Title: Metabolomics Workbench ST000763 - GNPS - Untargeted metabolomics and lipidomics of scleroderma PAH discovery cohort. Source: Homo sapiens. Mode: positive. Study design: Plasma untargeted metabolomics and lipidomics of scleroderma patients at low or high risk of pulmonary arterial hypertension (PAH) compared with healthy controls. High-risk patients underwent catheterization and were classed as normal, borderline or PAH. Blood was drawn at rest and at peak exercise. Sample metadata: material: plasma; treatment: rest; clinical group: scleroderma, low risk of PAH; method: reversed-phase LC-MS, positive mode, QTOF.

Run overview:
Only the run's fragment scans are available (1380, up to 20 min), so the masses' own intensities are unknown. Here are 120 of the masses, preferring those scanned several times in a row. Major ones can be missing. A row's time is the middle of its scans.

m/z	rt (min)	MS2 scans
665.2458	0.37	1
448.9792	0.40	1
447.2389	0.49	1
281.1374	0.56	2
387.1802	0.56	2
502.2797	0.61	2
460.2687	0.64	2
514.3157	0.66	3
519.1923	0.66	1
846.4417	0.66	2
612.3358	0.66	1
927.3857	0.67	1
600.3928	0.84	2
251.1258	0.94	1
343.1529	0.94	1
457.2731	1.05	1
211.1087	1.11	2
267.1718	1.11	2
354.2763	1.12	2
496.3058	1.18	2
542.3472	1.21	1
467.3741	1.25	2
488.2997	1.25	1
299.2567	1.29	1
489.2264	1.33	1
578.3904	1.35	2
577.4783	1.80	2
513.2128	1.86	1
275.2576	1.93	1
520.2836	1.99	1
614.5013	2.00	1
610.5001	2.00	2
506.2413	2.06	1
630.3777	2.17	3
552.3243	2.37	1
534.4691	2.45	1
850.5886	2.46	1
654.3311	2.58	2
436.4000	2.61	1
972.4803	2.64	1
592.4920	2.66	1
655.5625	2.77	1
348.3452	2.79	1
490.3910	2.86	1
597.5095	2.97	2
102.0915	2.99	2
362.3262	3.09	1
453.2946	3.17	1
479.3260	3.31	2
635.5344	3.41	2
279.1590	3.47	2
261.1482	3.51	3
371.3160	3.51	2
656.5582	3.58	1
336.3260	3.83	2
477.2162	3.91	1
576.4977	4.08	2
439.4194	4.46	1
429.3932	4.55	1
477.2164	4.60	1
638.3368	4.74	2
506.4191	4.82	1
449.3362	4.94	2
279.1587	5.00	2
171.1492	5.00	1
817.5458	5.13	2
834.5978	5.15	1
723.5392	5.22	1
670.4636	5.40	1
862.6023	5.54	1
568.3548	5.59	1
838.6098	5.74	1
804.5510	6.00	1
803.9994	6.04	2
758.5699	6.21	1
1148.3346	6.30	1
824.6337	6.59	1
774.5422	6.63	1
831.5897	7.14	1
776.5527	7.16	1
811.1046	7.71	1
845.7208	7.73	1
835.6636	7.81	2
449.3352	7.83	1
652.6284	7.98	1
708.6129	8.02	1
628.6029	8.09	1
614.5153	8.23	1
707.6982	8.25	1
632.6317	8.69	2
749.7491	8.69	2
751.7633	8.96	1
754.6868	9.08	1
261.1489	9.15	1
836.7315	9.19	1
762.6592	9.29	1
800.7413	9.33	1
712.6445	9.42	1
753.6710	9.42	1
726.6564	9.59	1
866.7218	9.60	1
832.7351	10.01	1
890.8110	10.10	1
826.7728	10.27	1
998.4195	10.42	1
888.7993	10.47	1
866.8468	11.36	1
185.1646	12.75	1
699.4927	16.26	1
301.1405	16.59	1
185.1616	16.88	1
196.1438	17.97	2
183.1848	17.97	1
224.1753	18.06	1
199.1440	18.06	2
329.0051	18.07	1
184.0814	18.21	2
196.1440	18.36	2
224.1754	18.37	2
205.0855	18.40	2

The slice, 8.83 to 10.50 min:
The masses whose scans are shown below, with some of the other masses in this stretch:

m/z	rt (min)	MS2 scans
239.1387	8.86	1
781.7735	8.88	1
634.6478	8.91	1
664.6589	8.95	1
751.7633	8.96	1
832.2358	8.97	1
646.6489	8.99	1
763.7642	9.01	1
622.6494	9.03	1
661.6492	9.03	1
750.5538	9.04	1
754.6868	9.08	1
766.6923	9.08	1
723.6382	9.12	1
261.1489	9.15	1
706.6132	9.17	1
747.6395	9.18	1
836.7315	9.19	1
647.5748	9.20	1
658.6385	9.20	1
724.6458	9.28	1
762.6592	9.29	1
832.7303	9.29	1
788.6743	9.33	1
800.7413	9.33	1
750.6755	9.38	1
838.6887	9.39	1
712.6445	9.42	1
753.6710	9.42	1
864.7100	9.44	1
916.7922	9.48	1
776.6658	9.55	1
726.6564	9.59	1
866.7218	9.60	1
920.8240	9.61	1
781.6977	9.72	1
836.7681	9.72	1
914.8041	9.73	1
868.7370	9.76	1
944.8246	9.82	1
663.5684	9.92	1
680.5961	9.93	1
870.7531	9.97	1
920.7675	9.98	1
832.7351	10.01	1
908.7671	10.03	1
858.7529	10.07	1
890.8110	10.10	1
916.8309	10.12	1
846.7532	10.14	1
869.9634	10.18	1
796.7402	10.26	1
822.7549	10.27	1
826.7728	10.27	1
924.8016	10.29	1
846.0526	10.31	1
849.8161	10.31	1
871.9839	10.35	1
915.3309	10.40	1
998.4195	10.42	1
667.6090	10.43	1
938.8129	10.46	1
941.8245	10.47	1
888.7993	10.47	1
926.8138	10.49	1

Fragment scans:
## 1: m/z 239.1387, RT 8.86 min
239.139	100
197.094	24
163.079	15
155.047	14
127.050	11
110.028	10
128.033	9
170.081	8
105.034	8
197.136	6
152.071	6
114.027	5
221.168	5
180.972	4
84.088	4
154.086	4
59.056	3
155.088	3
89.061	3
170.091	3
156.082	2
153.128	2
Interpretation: Best ion formula, uncertain: C12H19N2O3+. This spectrum alone may not be enough to confirm it.

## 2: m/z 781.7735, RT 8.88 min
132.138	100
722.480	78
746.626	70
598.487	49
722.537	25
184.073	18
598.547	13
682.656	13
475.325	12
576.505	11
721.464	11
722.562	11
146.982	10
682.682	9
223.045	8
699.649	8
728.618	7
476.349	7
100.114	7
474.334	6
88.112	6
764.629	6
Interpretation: Best ion formula, uncertain: C49H101N2O4+. Another ion of the same compound would help confirm this.

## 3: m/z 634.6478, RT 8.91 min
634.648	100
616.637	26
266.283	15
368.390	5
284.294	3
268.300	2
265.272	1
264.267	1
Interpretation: Composition C42H84NO2+; not identified further. Estimated probability 1.00.
Peak formulas, by exact mass:
- 634.648: precursor
- 616.637: C42H82NO+ (H2O lost)
- 368.390: C24H50NO+
- 284.294: C18H38NO+
- 268.300: C18H38N+
- 266.283: C18H36N+

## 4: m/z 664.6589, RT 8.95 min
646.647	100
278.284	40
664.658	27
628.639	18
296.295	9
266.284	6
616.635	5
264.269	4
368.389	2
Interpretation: Composition C43H86NO3+; not identified further. Estimated probability 1.00. Likely class: Sphingolipids.
Peak formulas, by exact mass:
- 664.658: precursor
- 646.647: C43H84NO2+ (H2O lost)
- 628.639: C43H82NO+ (2 H2O lost)
- 616.635: C42H82NO+ (CH4O2 lost)
- 296.295: C19H38NO+
- 278.284: C19H36N+
- 266.284: C18H36N+

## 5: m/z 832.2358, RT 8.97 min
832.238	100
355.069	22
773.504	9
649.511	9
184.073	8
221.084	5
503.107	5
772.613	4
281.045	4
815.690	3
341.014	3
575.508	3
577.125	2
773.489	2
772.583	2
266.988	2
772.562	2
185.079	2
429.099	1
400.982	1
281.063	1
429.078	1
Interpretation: Likely siloxane background ion. Estimated probability 0.95.

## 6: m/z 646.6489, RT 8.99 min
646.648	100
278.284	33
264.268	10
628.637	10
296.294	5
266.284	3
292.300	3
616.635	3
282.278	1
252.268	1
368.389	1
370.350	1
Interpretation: Composition C43H84NO2+; not identified further. Estimated probability 0.99. Likely class: Sphingolipids.
Peak formulas, by exact mass:
- 646.648: precursor
- 628.637: C43H82NO+ (H2O lost)
- 296.294: C19H38NO+
- 292.300: C20H38N+
- 282.278: C18H36NO+
- 278.284: C19H36N+
- 266.284: C18H36N+
- 264.268: C18H34N+

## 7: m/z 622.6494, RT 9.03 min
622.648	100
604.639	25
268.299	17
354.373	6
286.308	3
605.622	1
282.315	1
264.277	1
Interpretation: Composition C41H84NO2+; not identified further. Estimated probability 1.00. Likely class: Fatty Acyls.
Peak formulas, by exact mass:
- 622.648: precursor
- 605.622: C41H81O2+ (NH3 lost)
- 604.639: C41H82NO+ (H2O lost)
- 354.373: C23H48NO+
- 268.299: C18H38N+

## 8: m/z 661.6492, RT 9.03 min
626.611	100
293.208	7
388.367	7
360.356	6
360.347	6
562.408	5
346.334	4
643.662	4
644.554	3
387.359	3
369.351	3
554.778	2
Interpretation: Best ion formula, uncertain: C44H85O3+. Another ion of the same compound would help confirm this.

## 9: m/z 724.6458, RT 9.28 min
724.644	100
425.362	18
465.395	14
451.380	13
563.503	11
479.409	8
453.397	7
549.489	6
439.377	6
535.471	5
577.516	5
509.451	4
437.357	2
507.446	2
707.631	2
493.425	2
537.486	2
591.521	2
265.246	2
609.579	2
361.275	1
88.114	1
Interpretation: Lipid: TG 41:1 (C44H82O6, [M+NH4]+).
Peak formulas, by exact mass:
- 724.644: precursor
- 609.579: C39H77O4+
- 577.516: C37H69O4+
- 563.503: C36H67O4+
- 549.489: C35H65O4+
- 537.486: C34H65O4+
- 535.471: C34H63O4+
- 493.425: C31H57O4+
- 479.409: C30H55O4+
- 465.395: C29H53O4+
- 451.380: C28H51O4+
- 439.377: C27H51O4+
- 425.362: C26H49O4+
- 361.275: C23H37O3+

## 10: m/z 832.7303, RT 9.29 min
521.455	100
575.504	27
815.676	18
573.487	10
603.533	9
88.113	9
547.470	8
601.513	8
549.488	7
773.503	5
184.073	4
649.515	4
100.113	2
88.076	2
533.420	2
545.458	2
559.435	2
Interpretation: C52H98NO6+; most likely C52H94O6 as [M+NH4]+. No structure assigned. Estimated probability 0.97. Likely class: Glycerolipids.
Peak formulas, by exact mass:
- 603.533: C39H71O4+
- 575.504: C37H67O4+
- 573.487: C37H65O4+
- 549.488: C35H65O4+
- 547.470: C35H63O4+
- 521.455: C33H61O4+

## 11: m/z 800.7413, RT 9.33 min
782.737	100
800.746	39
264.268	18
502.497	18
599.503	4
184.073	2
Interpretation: C52H98NO4+; most likely C52H97NO4 as [M+H]+. No structure assigned. Estimated probability 0.91.
Peak formulas, by exact mass:
- 800.746: precursor
- 782.737: C52H96NO3+ (H2O lost)
- 502.497: C34H64NO+
- 264.268: C18H34N+
Chance of each structure for C52H97NO4 [M+H]+:
- CCCCCC=CCC=CCCCCCCCC(=O)OCC(NC(=O)CCCCCCCCCCCCCCC)C(O)C=CCCCCCCCCCCCCC (in silico), p=18%
- other, p=82%

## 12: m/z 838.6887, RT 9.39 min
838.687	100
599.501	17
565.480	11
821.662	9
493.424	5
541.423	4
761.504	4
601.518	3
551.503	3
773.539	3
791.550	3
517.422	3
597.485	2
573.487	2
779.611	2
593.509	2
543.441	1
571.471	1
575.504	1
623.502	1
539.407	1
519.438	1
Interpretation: [M+NH4]+ of TG 50:7, C53H88O6 (rule-based lipid annotation). Only the total of carbons and double bonds is known.
Peak formulas, by exact mass:
- 838.687: precursor
- 821.662: C53H89O6+ (NH3 lost)
- 623.502: C41H67O4+
- 601.518: C39H69O4+
- 599.501: C39H67O4+
- 597.485: C39H65O4+
- 575.504: C37H67O4+
- 573.487: C37H65O4+
- 571.471: C37H63O4+
- 565.480: C35H65O5+
- 551.503: C35H67O4+
- 543.441: C35H59O4+
- 541.423: C35H57O4+
- 539.407: C35H55O4+
- 519.438: C33H59O4+
- 517.422: C33H57O4+
- 493.424: C31H57O4+

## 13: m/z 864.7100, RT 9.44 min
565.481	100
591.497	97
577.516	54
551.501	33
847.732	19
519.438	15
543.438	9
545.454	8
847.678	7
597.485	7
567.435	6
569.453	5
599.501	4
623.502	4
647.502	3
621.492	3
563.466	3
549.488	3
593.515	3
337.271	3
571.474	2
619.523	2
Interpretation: Best ion formula, uncertain: C55H94NO6+.
Peak formulas, by exact mass:
- 847.678: C55H91O6+ (NH3 lost)
- 623.502: C41H67O4+
- 599.501: C39H67O4+
- 597.485: C39H65O4+
- 591.497: C37H67O5+
- 577.516: C37H69O4+
- 569.453: C37H61O4+
- 565.481: C35H65O5+
- 551.501: C35H67O4+
- 545.454: C35H61O4+
- 543.438: C35H59O4+
- 519.438: C33H59O4+

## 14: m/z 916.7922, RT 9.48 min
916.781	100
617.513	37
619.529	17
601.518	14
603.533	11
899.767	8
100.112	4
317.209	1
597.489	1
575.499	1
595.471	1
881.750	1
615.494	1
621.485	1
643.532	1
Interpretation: Composition C57H106NO7+; not identified further. Estimated probability 0.99.
Peak formulas, by exact mass:
- 899.767: C57H103O7+ (NH3 lost)
- 619.529: C39H71O5+
- 617.513: C39H69O5+
- 603.533: C39H71O4+
- 601.518: C39H69O4+

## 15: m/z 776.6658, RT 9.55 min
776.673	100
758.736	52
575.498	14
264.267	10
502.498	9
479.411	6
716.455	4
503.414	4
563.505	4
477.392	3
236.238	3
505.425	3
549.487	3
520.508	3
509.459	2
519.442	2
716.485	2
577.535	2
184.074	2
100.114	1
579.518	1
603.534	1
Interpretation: Best ion formula, uncertain: C48H88NO6+. The selected precursor is its M+2 isotope peak.

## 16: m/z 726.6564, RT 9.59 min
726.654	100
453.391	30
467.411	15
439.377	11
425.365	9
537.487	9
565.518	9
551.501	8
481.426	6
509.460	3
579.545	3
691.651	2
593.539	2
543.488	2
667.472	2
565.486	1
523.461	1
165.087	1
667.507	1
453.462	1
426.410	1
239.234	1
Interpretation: Lipid: TG 41:0 (C44H84O6, [M+NH4]+).
Peak formulas, by exact mass:
- 726.654: precursor
- 565.518: C36H69O4+
- 551.501: C35H67O4+
- 537.487: C34H65O4+
- 509.460: C32H61O4+
- 481.426: C30H57O4+
- 467.411: C29H55O4+
- 439.377: C27H51O4+
- 425.365: C26H49O4+

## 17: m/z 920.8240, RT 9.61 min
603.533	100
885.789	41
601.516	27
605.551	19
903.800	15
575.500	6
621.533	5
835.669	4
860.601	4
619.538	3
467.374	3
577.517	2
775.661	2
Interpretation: Best ion formula, uncertain: C57H110NO7+.
Peak formulas, by exact mass:
- 903.800: C57H107O7+ (NH3 lost)
- 885.789: C57H105O6+ (H2O + NH3 lost)
- 605.551: C39H73O4+
- 603.533: C39H71O4+
- 575.500: C37H67O4+

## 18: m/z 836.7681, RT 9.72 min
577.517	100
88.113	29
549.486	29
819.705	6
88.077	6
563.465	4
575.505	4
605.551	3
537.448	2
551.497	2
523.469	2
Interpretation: Composition C52H102NO6+; not identified further. Estimated probability 0.99. Likely class: Glycerolipids.
Peak formulas, by exact mass:
- 577.517: C37H69O4+
- 549.486: C35H65O4+

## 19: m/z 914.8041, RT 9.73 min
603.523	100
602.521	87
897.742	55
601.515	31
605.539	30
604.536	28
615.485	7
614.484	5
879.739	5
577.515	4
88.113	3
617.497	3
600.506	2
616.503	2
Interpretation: Best ion formula, uncertain: C58H106NO6+. The selected precursor is its M+2 isotope peak.

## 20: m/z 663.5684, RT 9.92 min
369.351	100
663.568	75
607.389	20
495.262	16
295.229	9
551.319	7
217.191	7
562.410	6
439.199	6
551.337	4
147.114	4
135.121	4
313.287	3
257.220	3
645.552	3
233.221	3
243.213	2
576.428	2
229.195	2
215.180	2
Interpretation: C45H75O3+; most likely C45H74O3 as [M+H]+. No structure assigned. Estimated probability 0.93. Likely class: Steroids and steroid derivatives.
Peak formulas, by exact mass:
- 663.568: precursor
- 369.351: C27H45+

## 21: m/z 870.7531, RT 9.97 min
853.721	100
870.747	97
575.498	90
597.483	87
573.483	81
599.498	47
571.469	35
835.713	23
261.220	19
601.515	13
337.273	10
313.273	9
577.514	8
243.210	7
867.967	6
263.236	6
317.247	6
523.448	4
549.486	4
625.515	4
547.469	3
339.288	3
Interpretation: Level 4: C55H100NO6+.
Peak formulas, by exact mass:
- 870.747: precursor
- 835.713: C55H95O5+ (H2O + NH3 lost)
- 601.515: C39H69O4+
- 571.469: C37H63O4+
- 549.486: C35H65O4+
- 523.448: C36H59O2+
- 337.273: C21H37O3+
- 317.247: C21H33O2+
- 313.273: C19H37O3+
- 263.236: C18H31O+
- 261.220: C18H29O+
- 243.210: C18H27+

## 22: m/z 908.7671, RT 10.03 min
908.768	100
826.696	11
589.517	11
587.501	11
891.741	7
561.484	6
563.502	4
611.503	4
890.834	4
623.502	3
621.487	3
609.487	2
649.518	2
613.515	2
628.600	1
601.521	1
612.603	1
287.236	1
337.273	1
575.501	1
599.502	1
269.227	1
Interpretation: Composition C58H102NO6+; not identified further. Estimated probability 0.97. Likely class: Glycerolipids.
Peak formulas, by exact mass:
- 908.768: precursor
- 891.741: C58H99O6+ (NH3 lost)
- 826.696: C52H92NO6+ (C6H10 lost)
- 649.518: C43H69O4+
- 628.600: C42H78NO2+
- 623.502: C41H67O4+
- 621.487: C41H65O4+
- 613.515: C40H69O4+
- 611.503: C40H67O4+
- 609.487: C40H65O4+
- 601.521: C39H69O4+
- 599.502: C39H67O4+
- 589.517: C38H69O4+
- 587.501: C38H67O4+
- 575.501: C37H67O4+
- 563.502: C36H67O4+
- 337.273: C21H37O3+
- 287.236: C20H31O+
- 269.227: C20H29+

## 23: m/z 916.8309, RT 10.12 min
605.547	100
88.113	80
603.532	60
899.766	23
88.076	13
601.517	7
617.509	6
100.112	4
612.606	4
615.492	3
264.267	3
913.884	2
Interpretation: Composition C58H110NO6+; not identified further. Estimated probability 0.95. Likely class: Glycerolipids.
Peak formulas, by exact mass:
- 605.547: C39H73O4+
- 603.532: C39H71O4+
- 601.517: C39H69O4+

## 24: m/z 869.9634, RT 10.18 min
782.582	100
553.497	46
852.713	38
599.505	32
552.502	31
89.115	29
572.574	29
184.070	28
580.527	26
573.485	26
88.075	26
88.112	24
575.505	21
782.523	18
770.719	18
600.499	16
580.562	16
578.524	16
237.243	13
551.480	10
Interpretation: By mass alone: 88.112 C5H14N+, 88.075 C4H10NO+.

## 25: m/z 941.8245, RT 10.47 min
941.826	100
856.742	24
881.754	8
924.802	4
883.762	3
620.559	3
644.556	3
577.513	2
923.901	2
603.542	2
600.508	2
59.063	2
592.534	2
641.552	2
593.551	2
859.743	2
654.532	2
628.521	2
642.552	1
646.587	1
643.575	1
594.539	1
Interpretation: Composition C59H109N2O6+; not identified further. Another ion of the same compound would help confirm this. Estimated probability 0.93.
Peak formulas, by exact mass:
- 941.826: precursor
- 924.802: C59H106NO6+ (NH3 lost)
- 883.762: C56H101NO6+•
- 881.754: C57H101O6+ (C2H8N2 lost)
- 856.742: C54H98NO6+ (C5H11N lost)
- 641.552: C42H73O4+
- 620.559: C39H74NO4+
- 593.551: C38H73O4+
- 577.513: C32H69N2O6+

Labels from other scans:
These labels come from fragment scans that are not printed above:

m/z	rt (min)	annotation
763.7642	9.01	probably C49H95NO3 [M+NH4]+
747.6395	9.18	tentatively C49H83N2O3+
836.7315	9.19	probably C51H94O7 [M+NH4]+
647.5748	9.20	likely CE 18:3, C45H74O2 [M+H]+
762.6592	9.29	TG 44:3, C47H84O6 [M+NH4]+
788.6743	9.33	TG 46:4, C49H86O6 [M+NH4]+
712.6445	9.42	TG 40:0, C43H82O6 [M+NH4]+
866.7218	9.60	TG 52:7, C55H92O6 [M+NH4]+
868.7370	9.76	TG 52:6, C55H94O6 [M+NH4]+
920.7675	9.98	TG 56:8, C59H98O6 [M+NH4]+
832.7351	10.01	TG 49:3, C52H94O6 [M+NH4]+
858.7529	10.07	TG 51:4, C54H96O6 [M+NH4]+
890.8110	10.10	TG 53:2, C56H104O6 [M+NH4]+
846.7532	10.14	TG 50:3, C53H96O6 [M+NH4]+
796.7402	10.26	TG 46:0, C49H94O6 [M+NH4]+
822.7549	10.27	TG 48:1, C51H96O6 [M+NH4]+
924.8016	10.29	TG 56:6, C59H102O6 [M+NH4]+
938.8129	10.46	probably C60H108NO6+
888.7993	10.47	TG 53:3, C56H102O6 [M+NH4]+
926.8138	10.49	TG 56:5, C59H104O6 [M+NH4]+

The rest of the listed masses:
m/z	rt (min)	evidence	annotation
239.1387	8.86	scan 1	tentatively C12H19N2O3+
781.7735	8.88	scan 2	tentatively C49H101N2O4+
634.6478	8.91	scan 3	C42H84NO2+
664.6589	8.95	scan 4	C43H86NO3+
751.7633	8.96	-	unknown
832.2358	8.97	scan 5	probably a siloxane background ion
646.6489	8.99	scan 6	C43H84NO2+
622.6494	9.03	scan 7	C41H84NO2+
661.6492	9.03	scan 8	tentatively C44H85O3+
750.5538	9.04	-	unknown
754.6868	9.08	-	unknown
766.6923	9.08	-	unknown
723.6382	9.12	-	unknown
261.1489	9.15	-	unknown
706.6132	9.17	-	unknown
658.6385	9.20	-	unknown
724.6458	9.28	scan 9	TG 41:1, C44H82O6 [M+NH4]+
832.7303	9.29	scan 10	probably C52H94O6 [M+NH4]+
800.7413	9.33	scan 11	probably C52H97NO4 [M+H]+
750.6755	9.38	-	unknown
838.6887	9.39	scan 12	TG 50:7, C53H88O6 [M+NH4]+
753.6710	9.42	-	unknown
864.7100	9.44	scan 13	tentatively C55H94NO6+
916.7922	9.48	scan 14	C57H106NO7+
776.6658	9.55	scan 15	perhaps an isotope peak of C48H88NO6+
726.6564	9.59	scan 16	TG 41:0, C44H84O6 [M+NH4]+
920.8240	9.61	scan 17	tentatively C57H110NO7+
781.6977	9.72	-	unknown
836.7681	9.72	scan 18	C52H102NO6+
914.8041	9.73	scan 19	perhaps an isotope peak of C58H106NO6+
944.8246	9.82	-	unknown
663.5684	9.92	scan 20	probably C45H74O3 [M+H]+
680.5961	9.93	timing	probably [M+NH4]+ of the molecule that gives 663.5684 (C45H74O3)
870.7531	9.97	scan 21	C55H100NO6+
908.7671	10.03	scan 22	C58H102NO6+
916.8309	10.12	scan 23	C58H110NO6+
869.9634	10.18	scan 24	unknown
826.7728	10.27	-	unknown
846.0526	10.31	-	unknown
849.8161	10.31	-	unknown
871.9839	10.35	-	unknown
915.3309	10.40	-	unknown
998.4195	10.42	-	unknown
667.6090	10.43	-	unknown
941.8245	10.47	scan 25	probably C59H109N2O6+

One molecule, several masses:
- At 9.92 min, 2 masses probably come from one molecule, C45H74O3: 663.5684 [M+H]+ and 680.5961 [M+NH4]+.